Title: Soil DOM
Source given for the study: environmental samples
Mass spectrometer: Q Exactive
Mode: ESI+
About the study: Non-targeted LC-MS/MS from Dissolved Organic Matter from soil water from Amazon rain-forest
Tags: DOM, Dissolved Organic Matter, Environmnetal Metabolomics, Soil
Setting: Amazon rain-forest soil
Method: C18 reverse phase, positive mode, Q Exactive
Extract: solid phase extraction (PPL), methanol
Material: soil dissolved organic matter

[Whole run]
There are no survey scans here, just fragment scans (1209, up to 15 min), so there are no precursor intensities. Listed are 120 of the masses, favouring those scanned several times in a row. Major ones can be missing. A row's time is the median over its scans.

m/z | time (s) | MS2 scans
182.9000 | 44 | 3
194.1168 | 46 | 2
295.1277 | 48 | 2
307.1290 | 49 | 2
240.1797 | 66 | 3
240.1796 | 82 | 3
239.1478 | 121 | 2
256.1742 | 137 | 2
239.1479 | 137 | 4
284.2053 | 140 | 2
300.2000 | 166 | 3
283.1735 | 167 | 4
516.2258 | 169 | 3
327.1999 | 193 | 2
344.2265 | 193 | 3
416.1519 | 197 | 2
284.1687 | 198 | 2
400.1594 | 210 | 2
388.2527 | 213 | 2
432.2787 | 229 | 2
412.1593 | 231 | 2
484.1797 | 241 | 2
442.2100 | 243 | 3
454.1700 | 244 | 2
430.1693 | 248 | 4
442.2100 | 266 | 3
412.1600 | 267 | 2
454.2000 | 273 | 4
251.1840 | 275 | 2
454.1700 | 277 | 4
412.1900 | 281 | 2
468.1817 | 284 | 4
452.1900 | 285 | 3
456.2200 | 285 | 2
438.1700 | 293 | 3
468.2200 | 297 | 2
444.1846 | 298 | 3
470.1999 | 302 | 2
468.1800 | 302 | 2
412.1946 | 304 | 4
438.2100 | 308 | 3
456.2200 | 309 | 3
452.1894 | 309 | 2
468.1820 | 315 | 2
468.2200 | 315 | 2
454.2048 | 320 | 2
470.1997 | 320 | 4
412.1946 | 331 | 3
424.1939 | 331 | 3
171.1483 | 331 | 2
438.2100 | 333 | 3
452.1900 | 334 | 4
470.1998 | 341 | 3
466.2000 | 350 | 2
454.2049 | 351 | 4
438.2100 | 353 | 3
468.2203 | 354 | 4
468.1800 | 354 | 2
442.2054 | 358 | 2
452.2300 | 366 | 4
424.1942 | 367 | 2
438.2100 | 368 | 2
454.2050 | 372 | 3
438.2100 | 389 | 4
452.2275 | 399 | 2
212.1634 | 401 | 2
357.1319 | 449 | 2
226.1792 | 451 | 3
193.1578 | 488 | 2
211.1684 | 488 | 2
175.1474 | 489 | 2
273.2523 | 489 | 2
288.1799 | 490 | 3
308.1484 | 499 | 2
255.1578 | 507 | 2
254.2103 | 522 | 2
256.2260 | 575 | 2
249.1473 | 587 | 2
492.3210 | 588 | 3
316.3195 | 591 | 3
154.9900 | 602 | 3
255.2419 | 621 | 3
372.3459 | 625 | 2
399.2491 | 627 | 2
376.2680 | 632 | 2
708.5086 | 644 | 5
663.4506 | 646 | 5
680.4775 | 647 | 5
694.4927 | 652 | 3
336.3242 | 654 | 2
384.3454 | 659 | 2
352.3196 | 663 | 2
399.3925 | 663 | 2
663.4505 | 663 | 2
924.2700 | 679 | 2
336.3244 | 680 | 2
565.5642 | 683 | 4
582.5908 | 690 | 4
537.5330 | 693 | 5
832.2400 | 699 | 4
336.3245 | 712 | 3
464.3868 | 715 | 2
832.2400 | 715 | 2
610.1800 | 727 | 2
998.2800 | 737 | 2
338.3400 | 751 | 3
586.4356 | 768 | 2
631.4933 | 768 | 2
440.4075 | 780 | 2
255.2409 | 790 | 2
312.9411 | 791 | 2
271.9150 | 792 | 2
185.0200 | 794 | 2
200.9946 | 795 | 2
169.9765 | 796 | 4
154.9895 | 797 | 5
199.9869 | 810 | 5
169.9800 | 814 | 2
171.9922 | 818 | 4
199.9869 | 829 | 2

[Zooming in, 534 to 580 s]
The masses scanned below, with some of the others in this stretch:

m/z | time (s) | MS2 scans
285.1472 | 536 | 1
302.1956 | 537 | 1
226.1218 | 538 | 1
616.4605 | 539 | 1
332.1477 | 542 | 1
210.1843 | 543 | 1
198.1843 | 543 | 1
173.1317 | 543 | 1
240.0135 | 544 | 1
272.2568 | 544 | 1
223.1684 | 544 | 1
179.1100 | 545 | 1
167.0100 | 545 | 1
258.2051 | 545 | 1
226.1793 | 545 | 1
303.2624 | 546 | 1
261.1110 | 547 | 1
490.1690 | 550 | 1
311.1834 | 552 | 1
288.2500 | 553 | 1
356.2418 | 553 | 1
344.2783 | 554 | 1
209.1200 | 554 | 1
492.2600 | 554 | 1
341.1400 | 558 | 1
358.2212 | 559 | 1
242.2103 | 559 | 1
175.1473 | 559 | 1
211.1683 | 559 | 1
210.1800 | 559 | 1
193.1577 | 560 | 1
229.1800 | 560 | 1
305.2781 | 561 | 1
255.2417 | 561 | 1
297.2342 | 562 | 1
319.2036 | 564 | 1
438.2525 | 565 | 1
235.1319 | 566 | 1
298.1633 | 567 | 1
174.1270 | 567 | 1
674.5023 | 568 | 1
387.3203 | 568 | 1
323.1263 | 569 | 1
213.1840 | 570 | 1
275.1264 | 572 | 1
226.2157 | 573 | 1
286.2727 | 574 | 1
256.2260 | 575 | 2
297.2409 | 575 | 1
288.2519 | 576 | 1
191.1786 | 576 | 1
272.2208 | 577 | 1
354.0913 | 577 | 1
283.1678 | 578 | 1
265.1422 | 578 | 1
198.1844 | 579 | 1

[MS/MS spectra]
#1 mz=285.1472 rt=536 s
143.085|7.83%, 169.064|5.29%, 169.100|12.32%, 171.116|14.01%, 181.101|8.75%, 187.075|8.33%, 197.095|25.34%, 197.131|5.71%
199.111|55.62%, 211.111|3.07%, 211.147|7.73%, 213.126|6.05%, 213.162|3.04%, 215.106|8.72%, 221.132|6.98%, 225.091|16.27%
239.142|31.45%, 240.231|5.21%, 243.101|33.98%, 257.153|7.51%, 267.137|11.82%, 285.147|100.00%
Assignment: Assigned product ions: 243.101 C15H15O3+, 199.111 C14H15O+. The ion is C18H21O3+. Estimated probability 0.99.

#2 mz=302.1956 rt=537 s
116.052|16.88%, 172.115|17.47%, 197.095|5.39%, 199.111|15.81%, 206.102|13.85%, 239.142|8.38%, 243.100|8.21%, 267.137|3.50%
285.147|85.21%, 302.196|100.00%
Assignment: Tentative composition C15H28NO5+. A better scan would help confirm this.

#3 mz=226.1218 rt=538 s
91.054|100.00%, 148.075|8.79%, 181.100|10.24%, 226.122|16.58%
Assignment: Assigned product ions: 181.100 C14H13+, 148.075 C9H10NO+, 91.054 C7H7+. The ion is C15H16NO+. Estimated probability 1.00.

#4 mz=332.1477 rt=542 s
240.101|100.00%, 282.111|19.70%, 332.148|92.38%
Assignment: Fragment formulas: 282.111 C17H16NO3+, 240.101 C15H14NO2+. Tentative composition C18H22NO5+. Estimated probability 0.84.
Ranked candidates for C18H21NO5 [M+H]+:
COC(=O)C1=C(C)NC(C)=C(C(=O)OC)C1c1ccc(OC)cc1 (0.14)
something else (0.86)

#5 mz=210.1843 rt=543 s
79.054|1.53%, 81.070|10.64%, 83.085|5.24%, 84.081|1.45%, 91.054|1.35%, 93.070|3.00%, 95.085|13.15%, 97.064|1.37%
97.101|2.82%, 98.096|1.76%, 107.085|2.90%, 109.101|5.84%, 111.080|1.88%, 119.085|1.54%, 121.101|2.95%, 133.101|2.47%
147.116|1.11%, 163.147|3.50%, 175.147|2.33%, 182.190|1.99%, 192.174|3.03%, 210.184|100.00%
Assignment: Peaks explained: 109.101 C8H13+, 95.085 C7H11+, 83.085 C6H11+, 81.070 C6H9+. The ion is C13H24NO+. Estimated probability 1.00.

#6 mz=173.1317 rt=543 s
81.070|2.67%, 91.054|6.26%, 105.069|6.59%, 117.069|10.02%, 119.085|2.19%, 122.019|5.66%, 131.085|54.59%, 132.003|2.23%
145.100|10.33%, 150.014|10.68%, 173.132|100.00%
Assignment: Fragment formulas: 145.100 C11H13+, 131.085 C10H11+. The ion is C13H17+. Estimated probability 0.99.
Ranked candidates for C13H18O [M+H-H2O]+:
10-tetracyclo[6.4.0.04,12.05,9]dodec-10-enylmethanol, OCC1=CC2C3CCC2C2CCC3C12 (0.05)
2,3,4,5,6,7,8,9-octahydro-1H-fluoren-9-ol, OC1C2=C(CCCC2)C2=C1CCCC2 (0.05)
something else (0.90)

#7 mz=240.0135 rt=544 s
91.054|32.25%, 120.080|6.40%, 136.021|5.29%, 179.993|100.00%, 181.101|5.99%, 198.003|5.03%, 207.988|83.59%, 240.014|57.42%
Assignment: [M+H]+ of C10H9NO2S2, probably methyl 2-(1,3-benzothiazol-2-ylsulfanyl)acetate, COC(=O)CSc1nc2ccccc2s1. Estimated probability 0.78.
Ranked candidates for C10H9NO2S2 [M+H]+:
methyl 2-(1,3-benzothiazol-2-ylsulfanyl)acetate, COC(=O)CSc1nc2ccccc2s1 (0.78)
something else (0.22)

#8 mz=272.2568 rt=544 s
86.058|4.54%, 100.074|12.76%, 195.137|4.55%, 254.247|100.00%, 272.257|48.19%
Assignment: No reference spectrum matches. Ranked ion formulas (unconfirmed): C16H34NO2+, score 0.91. If right, neutral C16H33NO2, [M+H]+. Neutral losses: H2O to 254.247.

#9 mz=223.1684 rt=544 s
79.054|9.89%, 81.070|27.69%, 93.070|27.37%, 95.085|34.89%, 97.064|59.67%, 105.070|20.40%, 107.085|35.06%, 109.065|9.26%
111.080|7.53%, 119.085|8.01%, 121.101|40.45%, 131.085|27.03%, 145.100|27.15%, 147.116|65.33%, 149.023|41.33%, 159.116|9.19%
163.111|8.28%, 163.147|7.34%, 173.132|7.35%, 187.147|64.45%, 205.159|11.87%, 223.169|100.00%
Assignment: Assigned ions: 187.147 C14H19+, 147.116 C11H15+. The ion is C14H23O2+. Estimated probability 1.00.

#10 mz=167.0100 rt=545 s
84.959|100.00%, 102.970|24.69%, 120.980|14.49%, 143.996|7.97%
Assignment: Probably not a sample metabolite as such: calcium adduct ion, CaC3H8N2O2Na+. Estimated probability 0.86.

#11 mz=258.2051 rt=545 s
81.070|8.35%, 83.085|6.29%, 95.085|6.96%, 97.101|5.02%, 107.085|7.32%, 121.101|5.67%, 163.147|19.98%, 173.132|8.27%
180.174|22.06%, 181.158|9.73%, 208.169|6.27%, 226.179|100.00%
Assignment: Assigned product ions: 226.179 C13H24NO2+, 180.174 C12H22N+. The ion is C14H28NO3+. Estimated probability 1.00.

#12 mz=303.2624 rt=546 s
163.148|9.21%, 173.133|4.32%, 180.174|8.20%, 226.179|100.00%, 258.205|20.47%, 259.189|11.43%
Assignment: Fragments: 258.205 C14H28NO3+, 226.179 C13H24NO2+, 163.148 C12H19+. Tentative composition C16H35N2O3+. Estimated probability 0.60.

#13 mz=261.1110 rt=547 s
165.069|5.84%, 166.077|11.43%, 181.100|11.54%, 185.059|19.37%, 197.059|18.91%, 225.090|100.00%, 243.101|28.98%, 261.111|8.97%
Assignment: Fragment formulas: 243.101 C15H15O3+, 225.090 C15H13O2+, 185.059 C12H9O2+. The ion is C15H17O4+. Estimated probability 0.99.

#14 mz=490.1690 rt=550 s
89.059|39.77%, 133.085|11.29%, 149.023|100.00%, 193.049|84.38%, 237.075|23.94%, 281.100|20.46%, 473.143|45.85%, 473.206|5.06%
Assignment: Fragments: 473.143 C24H25O10+, 193.049 C10H9O4+, 149.023 C8H5O3+. C24H28NO10+; most likely C24H24O10 as [M+NH4]+. No structure assigned. Estimated probability 0.97.

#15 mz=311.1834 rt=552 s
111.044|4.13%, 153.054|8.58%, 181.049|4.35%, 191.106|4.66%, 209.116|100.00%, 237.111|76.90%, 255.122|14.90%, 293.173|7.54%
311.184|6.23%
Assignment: Assigned ions: 293.173 C17H25O4+, 255.122 C13H19O5+, 237.111 C13H17O4+, 209.116 C12H17O3+, 191.106 C12H15O2+, 153.054 C8H9O3+. Tentative composition C17H27O5+. Estimated probability 0.83.

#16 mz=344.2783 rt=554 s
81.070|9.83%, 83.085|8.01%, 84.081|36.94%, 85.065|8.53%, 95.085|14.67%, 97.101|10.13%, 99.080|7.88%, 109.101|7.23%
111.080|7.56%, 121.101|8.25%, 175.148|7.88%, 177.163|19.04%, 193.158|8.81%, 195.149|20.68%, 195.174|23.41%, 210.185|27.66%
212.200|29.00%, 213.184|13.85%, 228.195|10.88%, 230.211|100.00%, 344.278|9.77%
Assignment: Fragments: 230.211 C13H28NO2+, 84.081 C5H10N+. The ion is C19H38NO4+. Estimated probability 0.96.

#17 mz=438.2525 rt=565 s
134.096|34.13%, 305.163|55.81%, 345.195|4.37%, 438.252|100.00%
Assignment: Fragment formulas: 305.163 C20H21N2O+, 134.096 C9H12N+. C29H32N3O+; most likely C29H31N3O as [M+H]+. No structure assigned. Estimated probability 0.91.

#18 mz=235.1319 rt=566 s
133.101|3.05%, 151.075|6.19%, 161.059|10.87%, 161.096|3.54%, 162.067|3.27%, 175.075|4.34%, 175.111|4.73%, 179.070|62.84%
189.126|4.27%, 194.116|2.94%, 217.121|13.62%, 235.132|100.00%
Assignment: Peaks explained: 217.121 C14H17O2+, 179.070 C10H11O3+. The ion is C14H19O3+. Estimated probability 1.00.

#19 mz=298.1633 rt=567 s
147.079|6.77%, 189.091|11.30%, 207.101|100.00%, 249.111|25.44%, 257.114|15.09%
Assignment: Fragment formulas: 249.111 C14H17O4+, 207.101 C12H15O3+, 147.079 C10H11O+. Tentative composition C15H24NO5+. Estimated probability 0.81.

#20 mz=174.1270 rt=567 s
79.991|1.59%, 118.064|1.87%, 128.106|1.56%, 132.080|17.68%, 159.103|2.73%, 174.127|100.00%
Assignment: Fragment formulas: 132.080 C9H10N+, 118.064 C8H8N+. [M+H]+ of C12H15N; best candidate, uncertain: 2,2,4-Trimethyl-1,2-dihydroquinoline, CC1=CC(C)(C)Nc2ccccc21. Estimated probability 0.65.
Ranked candidates for C12H15N [M+H]+:
2,2,4-Trimethyl-1,2-dihydroquinoline, CC1=CC(C)(C)Nc2ccccc21 (0.65)
something else (0.35)

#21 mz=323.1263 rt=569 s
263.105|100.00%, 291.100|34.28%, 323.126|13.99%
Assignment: Fragments: 291.100 C19H15O3+, 263.105 C18H15O2+. C20H19O4+; most likely C20H18O4 as [M+H]+. No structure assigned. Estimated probability 0.81.

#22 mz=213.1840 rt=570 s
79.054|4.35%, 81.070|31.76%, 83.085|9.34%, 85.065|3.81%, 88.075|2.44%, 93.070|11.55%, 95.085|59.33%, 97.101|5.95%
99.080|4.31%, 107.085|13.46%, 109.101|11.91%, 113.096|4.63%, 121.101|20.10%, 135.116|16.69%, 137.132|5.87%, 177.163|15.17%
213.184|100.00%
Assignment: Assigned product ions: 177.163 C13H21+, 135.116 C10H15+, 109.101 C8H13+, 107.085 C8H11+, 95.085 C7H11+, 81.070 C6H9+. C13H25O2+; most likely C13H24O2 as [M+H]+. No structure assigned. Estimated probability 0.90.

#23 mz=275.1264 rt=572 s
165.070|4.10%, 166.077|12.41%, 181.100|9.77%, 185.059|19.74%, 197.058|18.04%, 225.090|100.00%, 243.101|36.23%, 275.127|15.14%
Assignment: Peaks explained: 243.101 C15H15O3+, 225.090 C15H13O2+. The ion is C16H19O4+. Estimated probability 0.99.

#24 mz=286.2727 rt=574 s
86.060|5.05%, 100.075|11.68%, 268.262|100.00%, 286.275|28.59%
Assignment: Fragment formulas: 268.262 C17H34NO+, 100.075 C5H10NO+, 86.060 C4H8NO+. C17H36NO2+; most likely C17H35NO2 as [M+H]+. No structure assigned. Estimated probability 0.89.

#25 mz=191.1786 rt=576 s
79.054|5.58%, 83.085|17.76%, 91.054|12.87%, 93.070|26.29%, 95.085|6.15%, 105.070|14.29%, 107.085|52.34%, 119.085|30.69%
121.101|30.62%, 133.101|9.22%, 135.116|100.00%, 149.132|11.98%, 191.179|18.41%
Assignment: Fragments: 135.116 C10H15+, 121.101 C9H13+, 119.085 C9H11+, 107.085 C8H11+, 93.070 C7H9+, 83.085 C6H11+. The ion is C14H23+. May be an in-source fragment. Estimated probability 1.00.

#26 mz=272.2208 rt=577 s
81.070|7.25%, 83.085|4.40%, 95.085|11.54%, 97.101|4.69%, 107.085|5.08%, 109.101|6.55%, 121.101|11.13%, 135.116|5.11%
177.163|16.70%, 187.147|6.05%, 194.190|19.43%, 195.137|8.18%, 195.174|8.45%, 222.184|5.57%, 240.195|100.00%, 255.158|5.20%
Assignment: Fragment formulas: 240.195 C14H26NO2+, 194.190 C13H24N+, 177.163 C13H21+. The ion is C15H30NO3+. Estimated probability 1.00.

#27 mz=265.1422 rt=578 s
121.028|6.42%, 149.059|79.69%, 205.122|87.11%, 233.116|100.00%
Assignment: Fragment formulas: 233.116 C14H17O3+, 205.122 C13H17O2+, 149.059 C9H9O2+. The ion is C15H21O4+. Estimated probability 1.00. Likely class: Organooxygen compounds.

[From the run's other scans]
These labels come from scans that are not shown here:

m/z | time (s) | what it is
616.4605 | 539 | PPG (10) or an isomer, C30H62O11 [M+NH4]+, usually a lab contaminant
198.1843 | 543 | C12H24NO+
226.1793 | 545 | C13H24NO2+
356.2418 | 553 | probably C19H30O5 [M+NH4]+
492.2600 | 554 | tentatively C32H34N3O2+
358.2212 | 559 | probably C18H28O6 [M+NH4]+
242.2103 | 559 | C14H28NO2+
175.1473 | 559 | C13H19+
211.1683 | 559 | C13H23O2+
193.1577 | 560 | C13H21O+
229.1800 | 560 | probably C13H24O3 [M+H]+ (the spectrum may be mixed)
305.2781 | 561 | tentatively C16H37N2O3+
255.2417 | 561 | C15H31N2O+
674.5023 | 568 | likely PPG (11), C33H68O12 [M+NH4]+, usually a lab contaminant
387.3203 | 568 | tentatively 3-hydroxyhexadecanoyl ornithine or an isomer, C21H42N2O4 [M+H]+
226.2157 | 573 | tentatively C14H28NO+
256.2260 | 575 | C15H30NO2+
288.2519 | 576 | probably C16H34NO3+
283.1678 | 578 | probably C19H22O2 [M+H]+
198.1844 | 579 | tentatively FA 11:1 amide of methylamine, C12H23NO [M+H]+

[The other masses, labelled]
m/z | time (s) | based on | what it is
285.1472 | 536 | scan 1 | C18H21O3+
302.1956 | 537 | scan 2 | tentatively C15H28NO5+
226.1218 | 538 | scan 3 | C15H16NO+
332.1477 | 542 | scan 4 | tentatively C18H22NO5+
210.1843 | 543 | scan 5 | C13H24NO+
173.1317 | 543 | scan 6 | C13H17+
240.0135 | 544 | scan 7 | likely methyl 2-(1,3-benzothiazol-2-ylsulfanyl)acetate, C10H9NO2S2 [M+H]+, usually a lab contaminant
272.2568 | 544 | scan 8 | not assigned
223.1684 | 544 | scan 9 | C14H23O2+
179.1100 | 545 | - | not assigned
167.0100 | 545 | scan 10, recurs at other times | probably a calcium adduct ion (perhaps background, or a peak's tail)
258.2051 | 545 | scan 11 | C14H28NO3+
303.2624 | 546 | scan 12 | tentatively C16H35N2O3+
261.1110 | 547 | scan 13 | C15H17O4+
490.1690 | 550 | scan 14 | probably C24H24O10 [M+NH4]+
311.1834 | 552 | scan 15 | tentatively C17H27O5+
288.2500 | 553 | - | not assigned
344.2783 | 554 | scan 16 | C19H38NO4+
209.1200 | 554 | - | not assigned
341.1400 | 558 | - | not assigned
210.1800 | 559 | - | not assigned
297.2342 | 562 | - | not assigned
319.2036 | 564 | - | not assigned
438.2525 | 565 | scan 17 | probably C29H31N3O [M+H]+
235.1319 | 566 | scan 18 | C14H19O3+
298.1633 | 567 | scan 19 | tentatively C15H24NO5+
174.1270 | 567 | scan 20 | tentatively 2,2,4-Trimethyl-1,2-dihydroquinoline, C12H15N [M+H]+, usually a lab contaminant
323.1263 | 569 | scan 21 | probably C20H18O4 [M+H]+
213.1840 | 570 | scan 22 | probably C13H24O2 [M+H]+
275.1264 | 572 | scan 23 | C16H19O4+
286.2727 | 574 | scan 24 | probably C17H35NO2 [M+H]+
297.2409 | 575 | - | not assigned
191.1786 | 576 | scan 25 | C14H23+
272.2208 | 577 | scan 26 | C15H30NO3+
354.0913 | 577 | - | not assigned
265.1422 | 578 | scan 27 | C15H21O4+